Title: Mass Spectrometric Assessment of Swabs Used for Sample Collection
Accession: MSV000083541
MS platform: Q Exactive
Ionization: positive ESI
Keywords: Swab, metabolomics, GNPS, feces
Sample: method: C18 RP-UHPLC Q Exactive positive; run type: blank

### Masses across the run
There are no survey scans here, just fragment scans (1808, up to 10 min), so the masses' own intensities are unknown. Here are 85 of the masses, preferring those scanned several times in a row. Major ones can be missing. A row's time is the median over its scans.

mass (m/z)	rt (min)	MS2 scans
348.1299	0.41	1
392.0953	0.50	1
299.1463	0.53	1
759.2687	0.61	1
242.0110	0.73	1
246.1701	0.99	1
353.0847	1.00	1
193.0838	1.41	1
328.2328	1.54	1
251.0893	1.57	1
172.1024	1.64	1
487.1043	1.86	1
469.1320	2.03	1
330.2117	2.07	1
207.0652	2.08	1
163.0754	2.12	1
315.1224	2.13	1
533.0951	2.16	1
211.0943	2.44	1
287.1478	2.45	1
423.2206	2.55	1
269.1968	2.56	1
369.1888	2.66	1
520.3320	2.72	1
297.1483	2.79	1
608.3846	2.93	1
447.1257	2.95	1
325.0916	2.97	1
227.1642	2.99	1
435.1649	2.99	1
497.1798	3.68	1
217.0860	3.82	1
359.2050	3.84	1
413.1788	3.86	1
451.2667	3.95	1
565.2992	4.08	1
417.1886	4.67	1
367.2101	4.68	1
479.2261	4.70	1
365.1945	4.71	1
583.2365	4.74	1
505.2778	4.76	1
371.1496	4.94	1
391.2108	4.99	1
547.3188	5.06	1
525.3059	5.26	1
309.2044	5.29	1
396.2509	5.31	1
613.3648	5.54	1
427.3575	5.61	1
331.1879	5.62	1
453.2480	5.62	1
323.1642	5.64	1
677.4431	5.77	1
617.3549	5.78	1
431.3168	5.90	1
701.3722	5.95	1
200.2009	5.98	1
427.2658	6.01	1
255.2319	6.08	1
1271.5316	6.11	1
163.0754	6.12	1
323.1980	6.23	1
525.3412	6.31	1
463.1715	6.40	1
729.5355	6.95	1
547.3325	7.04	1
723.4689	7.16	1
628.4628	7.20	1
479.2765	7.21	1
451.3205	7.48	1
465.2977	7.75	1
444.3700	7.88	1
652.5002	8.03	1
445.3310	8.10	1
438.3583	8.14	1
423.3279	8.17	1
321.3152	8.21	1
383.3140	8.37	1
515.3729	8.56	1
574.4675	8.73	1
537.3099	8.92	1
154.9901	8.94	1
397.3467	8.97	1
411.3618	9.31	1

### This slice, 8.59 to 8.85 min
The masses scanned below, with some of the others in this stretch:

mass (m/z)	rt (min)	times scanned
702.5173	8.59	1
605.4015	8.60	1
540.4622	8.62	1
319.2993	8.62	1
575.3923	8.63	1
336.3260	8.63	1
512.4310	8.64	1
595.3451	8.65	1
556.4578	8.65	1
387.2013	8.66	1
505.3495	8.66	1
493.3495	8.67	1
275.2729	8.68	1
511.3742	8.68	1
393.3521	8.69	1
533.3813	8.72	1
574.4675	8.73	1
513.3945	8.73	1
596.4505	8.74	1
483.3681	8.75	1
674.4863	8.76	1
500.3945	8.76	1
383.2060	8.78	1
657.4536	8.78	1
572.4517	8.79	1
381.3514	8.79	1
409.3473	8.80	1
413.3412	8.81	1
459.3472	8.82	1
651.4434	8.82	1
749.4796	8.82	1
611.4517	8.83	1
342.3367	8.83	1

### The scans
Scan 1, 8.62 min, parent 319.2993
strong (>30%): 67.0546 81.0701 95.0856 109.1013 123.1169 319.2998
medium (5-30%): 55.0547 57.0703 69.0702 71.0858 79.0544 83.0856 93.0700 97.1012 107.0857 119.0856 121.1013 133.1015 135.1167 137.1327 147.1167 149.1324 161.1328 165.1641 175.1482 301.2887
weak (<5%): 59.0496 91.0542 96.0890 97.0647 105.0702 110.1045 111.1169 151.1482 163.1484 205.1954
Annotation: Composition C22H39O+; not identified further. Estimated probability 1.00.
Peaks:
55.0547: C4H7+
57.0703: C4H9+
67.0546: C5H7+
69.0702: C5H9+
71.0858: C5H11+
79.0544: C6H7+
81.0701: C6H9+
83.0856: C6H11+
93.0700: C7H9+
95.0856: C7H11+
97.1012: C7H13+
105.0702: C8H9+
107.0857: C8H11+
109.1013: C8H13+
111.1169: C8H15+
119.0856: C9H11+
123.1169: C9H15+
133.1015: C10H13+
135.1167: C10H15+
137.1327: C10H17+
147.1167: C11H15+
149.1324: C11H17+
151.1482: C11H19+
161.1328: C12H17+
165.1641: C12H21+
175.1482: C13H19+
301.2887: C22H37+ (loss of H2O)
319.2998: C22H39O+ (precursor)

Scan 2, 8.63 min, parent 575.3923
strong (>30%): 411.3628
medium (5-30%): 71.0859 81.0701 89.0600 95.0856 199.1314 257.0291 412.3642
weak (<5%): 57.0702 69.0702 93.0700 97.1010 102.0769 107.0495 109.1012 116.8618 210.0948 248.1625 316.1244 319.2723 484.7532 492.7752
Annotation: Tentative composition C34H55O7+. Estimated probability 0.51.
Peaks:
57.0702: C4H9+
69.0702: C5H9+
71.0859: C5H11+
81.0701: C6H9+
93.0700: C7H9+
95.0856: C7H11+
97.1010: C7H13+
107.0495: C7H7O+
411.3628: C29H47O+

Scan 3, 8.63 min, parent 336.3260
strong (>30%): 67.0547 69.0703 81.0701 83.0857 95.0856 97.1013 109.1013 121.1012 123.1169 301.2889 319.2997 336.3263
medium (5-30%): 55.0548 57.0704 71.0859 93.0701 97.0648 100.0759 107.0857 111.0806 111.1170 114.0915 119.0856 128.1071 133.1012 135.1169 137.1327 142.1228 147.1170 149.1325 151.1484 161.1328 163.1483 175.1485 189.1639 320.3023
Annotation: C22H42NO+; most likely C22H41NO as [M+H]+. No structure assigned. Estimated probability 0.93.
Peaks:
55.0548: C4H7+
57.0704: C4H9+
67.0547: C5H7+
69.0703: C5H9+
71.0859: C5H11+
81.0701: C6H9+
83.0857: C6H11+
93.0701: C7H9+
95.0856: C7H11+
97.0648: C6H9O+
97.1013: C7H13+
100.0759: C5H10NO+
107.0857: C8H11+
109.1013: C8H13+
111.0806: C7H11O+
111.1170: C8H15+
114.0915: C6H12NO+
119.0856: C9H11+
123.1169: C9H15+
128.1071: C7H14NO+
133.1012: C10H13+
135.1169: C10H15+
137.1327: C10H17+
142.1228: C8H16NO+
147.1170: C11H15+
149.1325: C11H17+
151.1484: C11H19+
161.1328: C12H17+
163.1483: C12H19+
175.1485: C13H19+
301.2889: C22H37+ (loss of H2O + NH3)
319.2997: C22H39O+ (loss of NH3)
336.3263: C22H42NO+ (precursor)

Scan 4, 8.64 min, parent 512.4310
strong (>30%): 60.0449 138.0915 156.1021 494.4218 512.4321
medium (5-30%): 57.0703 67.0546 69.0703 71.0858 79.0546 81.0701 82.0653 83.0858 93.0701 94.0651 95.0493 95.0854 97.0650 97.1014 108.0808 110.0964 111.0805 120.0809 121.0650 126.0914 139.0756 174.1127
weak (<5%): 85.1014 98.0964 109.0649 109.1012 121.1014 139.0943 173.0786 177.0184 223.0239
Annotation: Tentative composition C30H58NO5+. This ion alone may not settle the call. Estimated probability 0.75.
Peaks:
57.0703: C4H9+
67.0546: C5H7+
69.0703: C5H9+
71.0858: C5H11+
79.0546: C6H7+
81.0701: C6H9+
83.0858: C6H11+
93.0701: C7H9+
95.0493: C6H7O+
95.0854: C7H11+
97.0650: C6H9O+
97.1014: C7H13+
111.0805: C7H11O+
121.0650: C8H9O+
139.0756: C8H11O2+
156.1021: C8H14NO2+
174.1127: C8H16NO3+
494.4218: C30H56NO4+ (loss of H2O)
512.4321: C30H58NO5+ (precursor)

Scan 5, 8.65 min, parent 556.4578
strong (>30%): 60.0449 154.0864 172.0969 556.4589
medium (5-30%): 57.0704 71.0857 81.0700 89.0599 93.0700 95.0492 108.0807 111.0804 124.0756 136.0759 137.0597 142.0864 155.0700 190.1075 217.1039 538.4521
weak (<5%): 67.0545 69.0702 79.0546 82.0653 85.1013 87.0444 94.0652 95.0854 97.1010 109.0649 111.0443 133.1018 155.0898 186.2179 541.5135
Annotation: Composition C32H62NO6+; not identified further. Estimated probability 0.96.
Peaks:
57.0704: C4H9+
60.0449: C2H6NO+
71.0857: C5H11+
79.0546: C6H7+
81.0700: C6H9+
82.0653: C5H8N+
87.0444: C4H7O2+
93.0700: C7H9+
94.0652: C6H8N+
95.0492: C6H7O+
108.0807: C7H10N+
109.0649: C7H9O+
111.0804: C7H11O+
124.0756: C7H10NO+
136.0759: C8H10NO+
137.0597: C8H9O2+
142.0864: C7H12NO2+
154.0864: C8H12NO2+
155.0700: C8H11O3+
172.0969: C8H14NO3+
190.1075: C8H16NO4+
556.4589: C32H62NO6+ (precursor)

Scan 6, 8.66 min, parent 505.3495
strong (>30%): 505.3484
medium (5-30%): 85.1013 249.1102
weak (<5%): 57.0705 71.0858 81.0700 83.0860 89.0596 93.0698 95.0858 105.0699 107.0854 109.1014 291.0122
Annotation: C28H50NaO6+; most likely C28H50O6 as [M+Na]+. No structure assigned. Estimated probability 0.92.
Peaks:
57.0705: C4H9+
71.0858: C5H11+
81.0700: C6H9+
83.0860: C6H11+
85.1013: C6H13+
93.0698: C7H9+
95.0858: C7H11+
105.0699: C8H9+
107.0854: C8H11+
109.1014: C8H13+
249.1102: C12H18NaO4+
505.3484: C28H50NaO6+ (precursor)

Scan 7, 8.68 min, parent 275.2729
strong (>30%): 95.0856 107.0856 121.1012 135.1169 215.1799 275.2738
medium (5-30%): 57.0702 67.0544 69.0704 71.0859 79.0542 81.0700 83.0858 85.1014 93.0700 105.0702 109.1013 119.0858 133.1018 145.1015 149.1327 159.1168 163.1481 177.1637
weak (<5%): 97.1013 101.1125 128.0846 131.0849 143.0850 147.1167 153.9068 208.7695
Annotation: Composition C20H35+; not identified further. Estimated probability 1.00.
Possible structures for C20H36O [M+H-H2O]+ (probability):
icosa-9,11,14-trien-8-ol, CCCCCC=CCC=CC=CC(O)CCCCCCC (6%)
6R,7S-Epoxy-3Z,9Z-eicosadiene, CCC=CCC1OC1CC=CCCCCCCCCCC (4%)
none of these (90%)
Peaks:
57.0702: C4H9+
67.0544: C5H7+
69.0704: C5H9+
71.0859: C5H11+
79.0542: C6H7+
81.0700: C6H9+
83.0858: C6H11+
85.1014: C6H13+
93.0700: C7H9+
95.0856: C7H11+
97.1013: C7H13+
105.0702: C8H9+
107.0856: C8H11+
109.1013: C8H13+
119.0858: C9H11+
133.1018: C10H13+
135.1169: C10H15+
147.1167: C11H15+
149.1327: C11H17+
163.1481: C12H19+
177.1637: C13H21+ (loss of C7H14)
275.2738: C20H35+ (precursor)

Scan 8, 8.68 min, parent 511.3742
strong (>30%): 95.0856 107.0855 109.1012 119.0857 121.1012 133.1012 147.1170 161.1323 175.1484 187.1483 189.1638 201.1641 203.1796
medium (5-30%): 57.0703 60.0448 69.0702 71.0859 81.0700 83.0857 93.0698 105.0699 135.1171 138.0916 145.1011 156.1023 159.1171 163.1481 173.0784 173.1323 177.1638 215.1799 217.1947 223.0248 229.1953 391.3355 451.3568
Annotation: Candidate ion formulas, none certain: C28H51N2O6+, score 0.81. If C28H51N2O6+: peaks explained: 229.1953 C17H25+, 223.0248 C10H7O6+, 217.1947 C16H25+, 215.1799 C16H23+, 203.1796 C15H23+, 201.1641 C15H21+, 189.1638 C14H21+, 187.1483 C14H19+, 177.1638 C13H21+, 175.1484 C13H19+, 173.1323 C13H17+, 163.1481 C12H19+, 161.1323 C12H17+, 159.1171 C12H15+, 156.1023 C8H14NO2+, 147.1170 C11H15+, 145.1011 C11H13+, 138.0916 C8H12NO+, 135.1171 C10H15+, 133.1012 C10H13+, 119.0857 C9H11+, 109.1012 C8H13+, 107.0855 C8H11+, 105.0699 C8H9+, 95.0856 C7H11+, 93.0698 C7H9+, 83.0857 C6H11+, 81.0700 C6H9+, 71.0859 C5H11+, 69.0702 C5H9+, 60.0448 C2H6NO+, 57.0703 C4H9+.

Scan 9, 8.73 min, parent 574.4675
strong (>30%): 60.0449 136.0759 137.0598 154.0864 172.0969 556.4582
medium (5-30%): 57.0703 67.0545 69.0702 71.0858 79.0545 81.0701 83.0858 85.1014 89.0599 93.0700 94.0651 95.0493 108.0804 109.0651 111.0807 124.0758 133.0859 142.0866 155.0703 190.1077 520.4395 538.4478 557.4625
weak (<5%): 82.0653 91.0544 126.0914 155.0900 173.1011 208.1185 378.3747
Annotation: Tentative composition C32H64NO7+. This ion alone may not settle the call. Estimated probability 0.88.
Peaks:
57.0703: C4H9+
60.0449: C2H6NO+
67.0545: C5H7+
69.0702: C5H9+
71.0858: C5H11+
79.0545: C6H7+
81.0701: C6H9+
83.0858: C6H11+
85.1014: C6H13+
93.0700: C7H9+
94.0651: C6H8N+
95.0493: C6H7O+
108.0804: C7H10N+
109.0651: C7H9O+
111.0807: C7H11O+
124.0758: C7H10NO+
136.0759: C8H10NO+
137.0598: C8H9O2+
142.0866: C7H12NO2+
154.0864: C8H12NO2+
155.0703: C8H11O3+
172.0969: C8H14NO3+
190.1077: C8H16NO4+
538.4478: C32H60NO5+ (loss of 2 H2O)
556.4582: C32H62NO6+ (loss of H2O)

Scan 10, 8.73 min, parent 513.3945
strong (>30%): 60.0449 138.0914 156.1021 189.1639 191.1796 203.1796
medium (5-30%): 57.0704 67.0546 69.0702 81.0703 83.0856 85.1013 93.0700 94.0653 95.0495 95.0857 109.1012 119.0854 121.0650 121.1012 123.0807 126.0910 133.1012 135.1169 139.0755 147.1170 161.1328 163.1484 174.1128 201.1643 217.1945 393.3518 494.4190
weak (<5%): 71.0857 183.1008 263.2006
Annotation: Composition C33H53O4+; not identified further. Estimated probability 0.99.
Peaks:
57.0704: C4H9+
67.0546: C5H7+
69.0702: C5H9+
71.0857: C5H11+
81.0703: C6H9+
83.0856: C6H11+
85.1013: C6H13+
93.0700: C7H9+
95.0495: C6H7O+
95.0857: C7H11+
109.1012: C8H13+
119.0854: C9H11+
121.0650: C8H9O+
123.0807: C8H11O+
133.1012: C10H13+
135.1169: C10H15+
139.0755: C8H11O2+
147.1170: C11H15+
161.1328: C12H17+
163.1484: C12H19+
183.1008: C10H15O3+
189.1639: C14H21+
191.1796: C14H23+
201.1643: C15H21+
203.1796: C15H23+
217.1945: C16H25+
263.2006: C17H27O2+
393.3518: C29H45+

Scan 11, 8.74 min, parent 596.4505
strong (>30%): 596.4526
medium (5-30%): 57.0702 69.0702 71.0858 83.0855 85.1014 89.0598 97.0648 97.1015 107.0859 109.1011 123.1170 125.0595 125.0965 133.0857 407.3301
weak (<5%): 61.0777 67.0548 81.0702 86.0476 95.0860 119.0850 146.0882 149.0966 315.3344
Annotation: Candidate ion formulas, none certain: C34H62NO7+, score 0.58. If C34H62NO7+: fragment formulas: 149.0966 C10H13O+, 125.0595 C7H9O2+, 123.1170 C9H15+, 119.0850 C9H11+, 109.1011 C8H13+, 107.0859 C8H11+, 97.1015 C7H13+, 97.0648 C6H9O+, 95.0860 C7H11+, 85.1014 C6H13+, 83.0855 C6H11+, 81.0702 C6H9+, 71.0858 C5H11+, 69.0702 C5H9+, 67.0548 C5H7+, 57.0702 C4H9+.

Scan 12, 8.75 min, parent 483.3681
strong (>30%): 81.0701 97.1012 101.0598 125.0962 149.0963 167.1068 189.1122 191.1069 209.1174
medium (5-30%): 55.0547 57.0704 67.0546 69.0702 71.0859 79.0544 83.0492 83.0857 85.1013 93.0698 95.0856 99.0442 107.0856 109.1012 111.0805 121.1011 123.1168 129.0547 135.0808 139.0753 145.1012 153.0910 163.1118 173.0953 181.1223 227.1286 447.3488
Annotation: Composition C28H51O6+; not identified further. This ion alone may not settle the call. Estimated probability 0.92.
Peaks:
55.0547: C4H7+
57.0704: C4H9+
67.0546: C5H7+
69.0702: C5H9+
71.0859: C5H11+
79.0544: C6H7+
81.0701: C6H9+
83.0492: C5H7O+
83.0857: C6H11+
85.1013: C6H13+
93.0698: C7H9+
95.0856: C7H11+
97.1012: C7H13+
99.0442: C5H7O2+
101.0598: C5H9O2+
107.0856: C8H11+
109.1012: C8H13+
111.0805: C7H11O+
123.1168: C9H15+
129.0547: C6H9O3+
135.0808: C9H11O+
139.0753: C8H11O2+
145.1012: C11H13+
149.0963: C10H13O+
153.0910: C9H13O2+
163.1118: C11H15O+
167.1068: C10H15O2+
173.0953: C12H13O+
181.1223: C11H17O2+
189.1122: C9H17O4+
191.1069: C12H15O2+
209.1174: C12H17O3+
227.1286: C12H19O4+
447.3488: C28H47O4+ (loss of 2 H2O)

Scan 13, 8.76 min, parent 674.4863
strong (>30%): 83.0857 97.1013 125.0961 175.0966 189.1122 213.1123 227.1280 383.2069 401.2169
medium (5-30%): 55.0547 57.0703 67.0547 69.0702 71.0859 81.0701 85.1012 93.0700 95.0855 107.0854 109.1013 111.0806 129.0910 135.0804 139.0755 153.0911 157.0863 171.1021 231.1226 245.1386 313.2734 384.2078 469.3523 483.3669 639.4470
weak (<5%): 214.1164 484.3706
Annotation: Tentative composition C36H68NO10+.
Peaks:
55.0547: C4H7+
57.0703: C4H9+
67.0547: C5H7+
69.0702: C5H9+
71.0859: C5H11+
81.0701: C6H9+
83.0857: C6H11+
85.1012: C6H13+
93.0700: C7H9+
95.0855: C7H11+
97.1013: C7H13+
107.0854: C8H11+
109.1013: C8H13+
111.0806: C7H11O+
129.0910: C7H13O2+
135.0804: C9H11O+
139.0755: C8H11O2+
153.0911: C9H13O2+
157.0863: C8H13O3+
171.1021: C9H15O3+
175.0966: C8H15O4+
189.1122: C9H17O4+
213.1123: C11H17O4+
227.1280: C12H19O4+
231.1226: C11H19O5+
245.1386: C12H21O5+
313.2734: C19H37O3+
401.2169: C20H33O8+
469.3523: C27H49O6+
483.3669: C28H51O6+
639.4470: C36H63O9+ (loss of H2O + NH3)

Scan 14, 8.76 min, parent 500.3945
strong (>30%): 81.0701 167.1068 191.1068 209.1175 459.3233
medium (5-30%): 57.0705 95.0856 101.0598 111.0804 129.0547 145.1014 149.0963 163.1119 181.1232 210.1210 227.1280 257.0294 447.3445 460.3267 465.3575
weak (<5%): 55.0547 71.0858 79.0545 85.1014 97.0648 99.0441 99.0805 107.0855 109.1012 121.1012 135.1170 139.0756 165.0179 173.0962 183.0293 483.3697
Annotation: C28H54NO6+; most likely C28H50O6 as [M+NH4]+. No structure assigned. Estimated probability 0.92.
Peaks:
55.0547: C4H7+
57.0705: C4H9+
71.0858: C5H11+
79.0545: C6H7+
81.0701: C6H9+
85.1014: C6H13+
95.0856: C7H11+
97.0648: C6H9O+
99.0441: C5H7O2+
99.0805: C6H11O+
101.0598: C5H9O2+
107.0855: C8H11+
109.1012: C8H13+
111.0804: C7H11O+
129.0547: C6H9O3+
139.0756: C8H11O2+
145.1014: C11H13+
149.0963: C10H13O+
163.1119: C11H15O+
167.1068: C10H15O2+
181.1232: C11H17O2+
191.1068: C12H15O2+
209.1175: C12H17O3+
227.1280: C12H19O4+
465.3575: C28H49O5+ (loss of H2O + NH3)

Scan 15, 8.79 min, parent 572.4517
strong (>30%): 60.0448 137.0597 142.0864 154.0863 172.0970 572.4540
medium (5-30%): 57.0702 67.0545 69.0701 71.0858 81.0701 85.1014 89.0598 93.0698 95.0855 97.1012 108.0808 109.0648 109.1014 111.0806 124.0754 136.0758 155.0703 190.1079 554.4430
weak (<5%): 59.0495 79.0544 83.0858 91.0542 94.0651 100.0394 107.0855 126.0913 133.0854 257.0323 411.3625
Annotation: Level 4: C32H61NO7 | [M+H]+.
Peaks:
57.0702: C4H9+
60.0448: C2H6NO+
67.0545: C5H7+
69.0701: C5H9+
71.0858: C5H11+
81.0701: C6H9+
83.0858: C6H11+
85.1014: C6H13+
91.0542: C7H7+
93.0698: C7H9+
94.0651: C6H8N+
95.0855: C7H11+
97.1012: C7H13+
107.0855: C8H11+
108.0808: C7H10N+
109.0648: C7H9O+
109.1014: C8H13+
111.0806: C7H11O+
124.0754: C7H10NO+
136.0758: C8H10NO+
137.0597: C8H9O2+
142.0864: C7H12NO2+
154.0863: C8H12NO2+
155.0703: C8H11O3+
172.0970: C8H14NO3+
190.1079: C8H16NO4+
554.4430: C32H60NO6+ (loss of H2O)
572.4540: C32H62NO7+ (precursor)

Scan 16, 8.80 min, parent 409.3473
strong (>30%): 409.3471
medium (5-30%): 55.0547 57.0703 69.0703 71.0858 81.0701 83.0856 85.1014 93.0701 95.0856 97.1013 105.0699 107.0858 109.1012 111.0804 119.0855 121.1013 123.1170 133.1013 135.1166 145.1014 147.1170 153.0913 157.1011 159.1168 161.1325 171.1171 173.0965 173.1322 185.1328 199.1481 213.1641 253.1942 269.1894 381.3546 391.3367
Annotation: Composition C29H45O+; not identified further. Estimated probability 0.99. Likely class: Steroids and steroid derivatives.
Peaks:
55.0547: C4H7+
57.0703: C4H9+
69.0703: C5H9+
71.0858: C5H11+
81.0701: C6H9+
83.0856: C6H11+
85.1014: C6H13+
93.0701: C7H9+
95.0856: C7H11+
97.1013: C7H13+
105.0699: C8H9+
107.0858: C8H11+
109.1012: C8H13+
111.0804: C7H11O+
119.0855: C9H11+
123.1170: C9H15+
133.1013: C10H13+
135.1166: C10H15+
145.1014: C11H13+
147.1170: C11H15+
157.1011: C12H13+
159.1168: C12H15+
161.1325: C12H17+
171.1171: C13H15+
173.0965: C12H13O+
173.1322: C13H17+
185.1328: C14H17+
199.1481: C15H19+
213.1641: C16H21+
269.1894: C19H25O+
391.3367: C29H43+ (loss of H2O)
409.3471: C29H45O+ (precursor)

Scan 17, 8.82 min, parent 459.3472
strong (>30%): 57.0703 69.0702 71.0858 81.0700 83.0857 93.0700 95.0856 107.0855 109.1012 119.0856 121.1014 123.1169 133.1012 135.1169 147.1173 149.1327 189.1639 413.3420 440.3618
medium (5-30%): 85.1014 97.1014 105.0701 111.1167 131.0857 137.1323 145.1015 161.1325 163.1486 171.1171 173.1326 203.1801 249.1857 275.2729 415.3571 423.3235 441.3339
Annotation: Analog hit: Ursolic acid | CC1CCC2(C(=O)O)CCC3(C)C(=CCC4C5(C)CCC(O)C(C)(C)C5CCC43C)C2C1C | [M+H]+ | delta +1.9793 | +O -CH2. So [M+H]+ of C29H46O4. Treat the relationship as a lead only.
Peaks:
57.0703: C4H9+
69.0702: C5H9+
81.0700: C6H9+
83.0857: C6H11+
93.0700: C7H9+
95.0856: C7H11+
97.1014: C7H13+
105.0701: C8H9+
107.0855: C8H11+
109.1012: C8H13+
119.0856: C9H11+
123.1169: C9H15+
133.1012: C10H13+
135.1169: C10H15+
145.1015: C11H13+
147.1173: C11H15+
149.1327: C11H17+
161.1325: C12H17+
163.1486: C12H19+
173.1326: C13H17+
189.1639: C14H21+
203.1801: C15H23+
413.3420: C28H45O2+ (loss of CH2O2)

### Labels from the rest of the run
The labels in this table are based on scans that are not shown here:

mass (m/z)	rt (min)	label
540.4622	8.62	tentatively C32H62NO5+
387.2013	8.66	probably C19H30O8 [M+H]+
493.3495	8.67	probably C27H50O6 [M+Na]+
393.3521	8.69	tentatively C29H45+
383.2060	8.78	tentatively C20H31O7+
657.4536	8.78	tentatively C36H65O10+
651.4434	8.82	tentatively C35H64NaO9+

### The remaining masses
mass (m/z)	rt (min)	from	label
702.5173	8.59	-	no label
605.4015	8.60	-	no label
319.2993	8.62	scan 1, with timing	probably [M+H-NH3]+ of the molecule that gives 336.3260 (C22H41NO)
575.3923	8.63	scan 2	tentatively C34H55O7+
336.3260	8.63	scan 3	probably C22H41NO [M+H]+
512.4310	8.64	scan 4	tentatively C30H58NO5+
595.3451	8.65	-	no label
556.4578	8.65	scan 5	C32H62NO6+
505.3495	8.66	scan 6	probably C28H50O6 [M+Na]+
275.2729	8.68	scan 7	C20H35+
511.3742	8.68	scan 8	no label
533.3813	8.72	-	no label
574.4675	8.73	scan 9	tentatively C32H64NO7+
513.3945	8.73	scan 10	C33H53O4+
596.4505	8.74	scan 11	no label
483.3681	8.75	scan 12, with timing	probably [M+H]+ of the molecule that gives 500.3945 (C28H50O6)
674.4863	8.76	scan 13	tentatively C36H68NO10+
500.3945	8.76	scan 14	probably C28H50O6 [M+NH4]+
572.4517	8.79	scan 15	probably C32H61NO7 [M+H]+
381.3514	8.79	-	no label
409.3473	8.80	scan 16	C29H45O+
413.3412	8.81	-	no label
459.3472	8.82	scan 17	probably C29H46O4 [M+H]+
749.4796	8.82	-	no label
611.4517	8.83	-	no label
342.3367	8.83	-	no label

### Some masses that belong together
- At 8.63 min, 2 masses probably come from one molecule, C22H41NO: 336.3260 [M+H]+ and 319.2993 [M+H-NH3]+.
- At 8.76 min, 2 masses probably come from one molecule, C28H50O6: 500.3945 [M+NH4]+ and 483.3681 [M+H]+.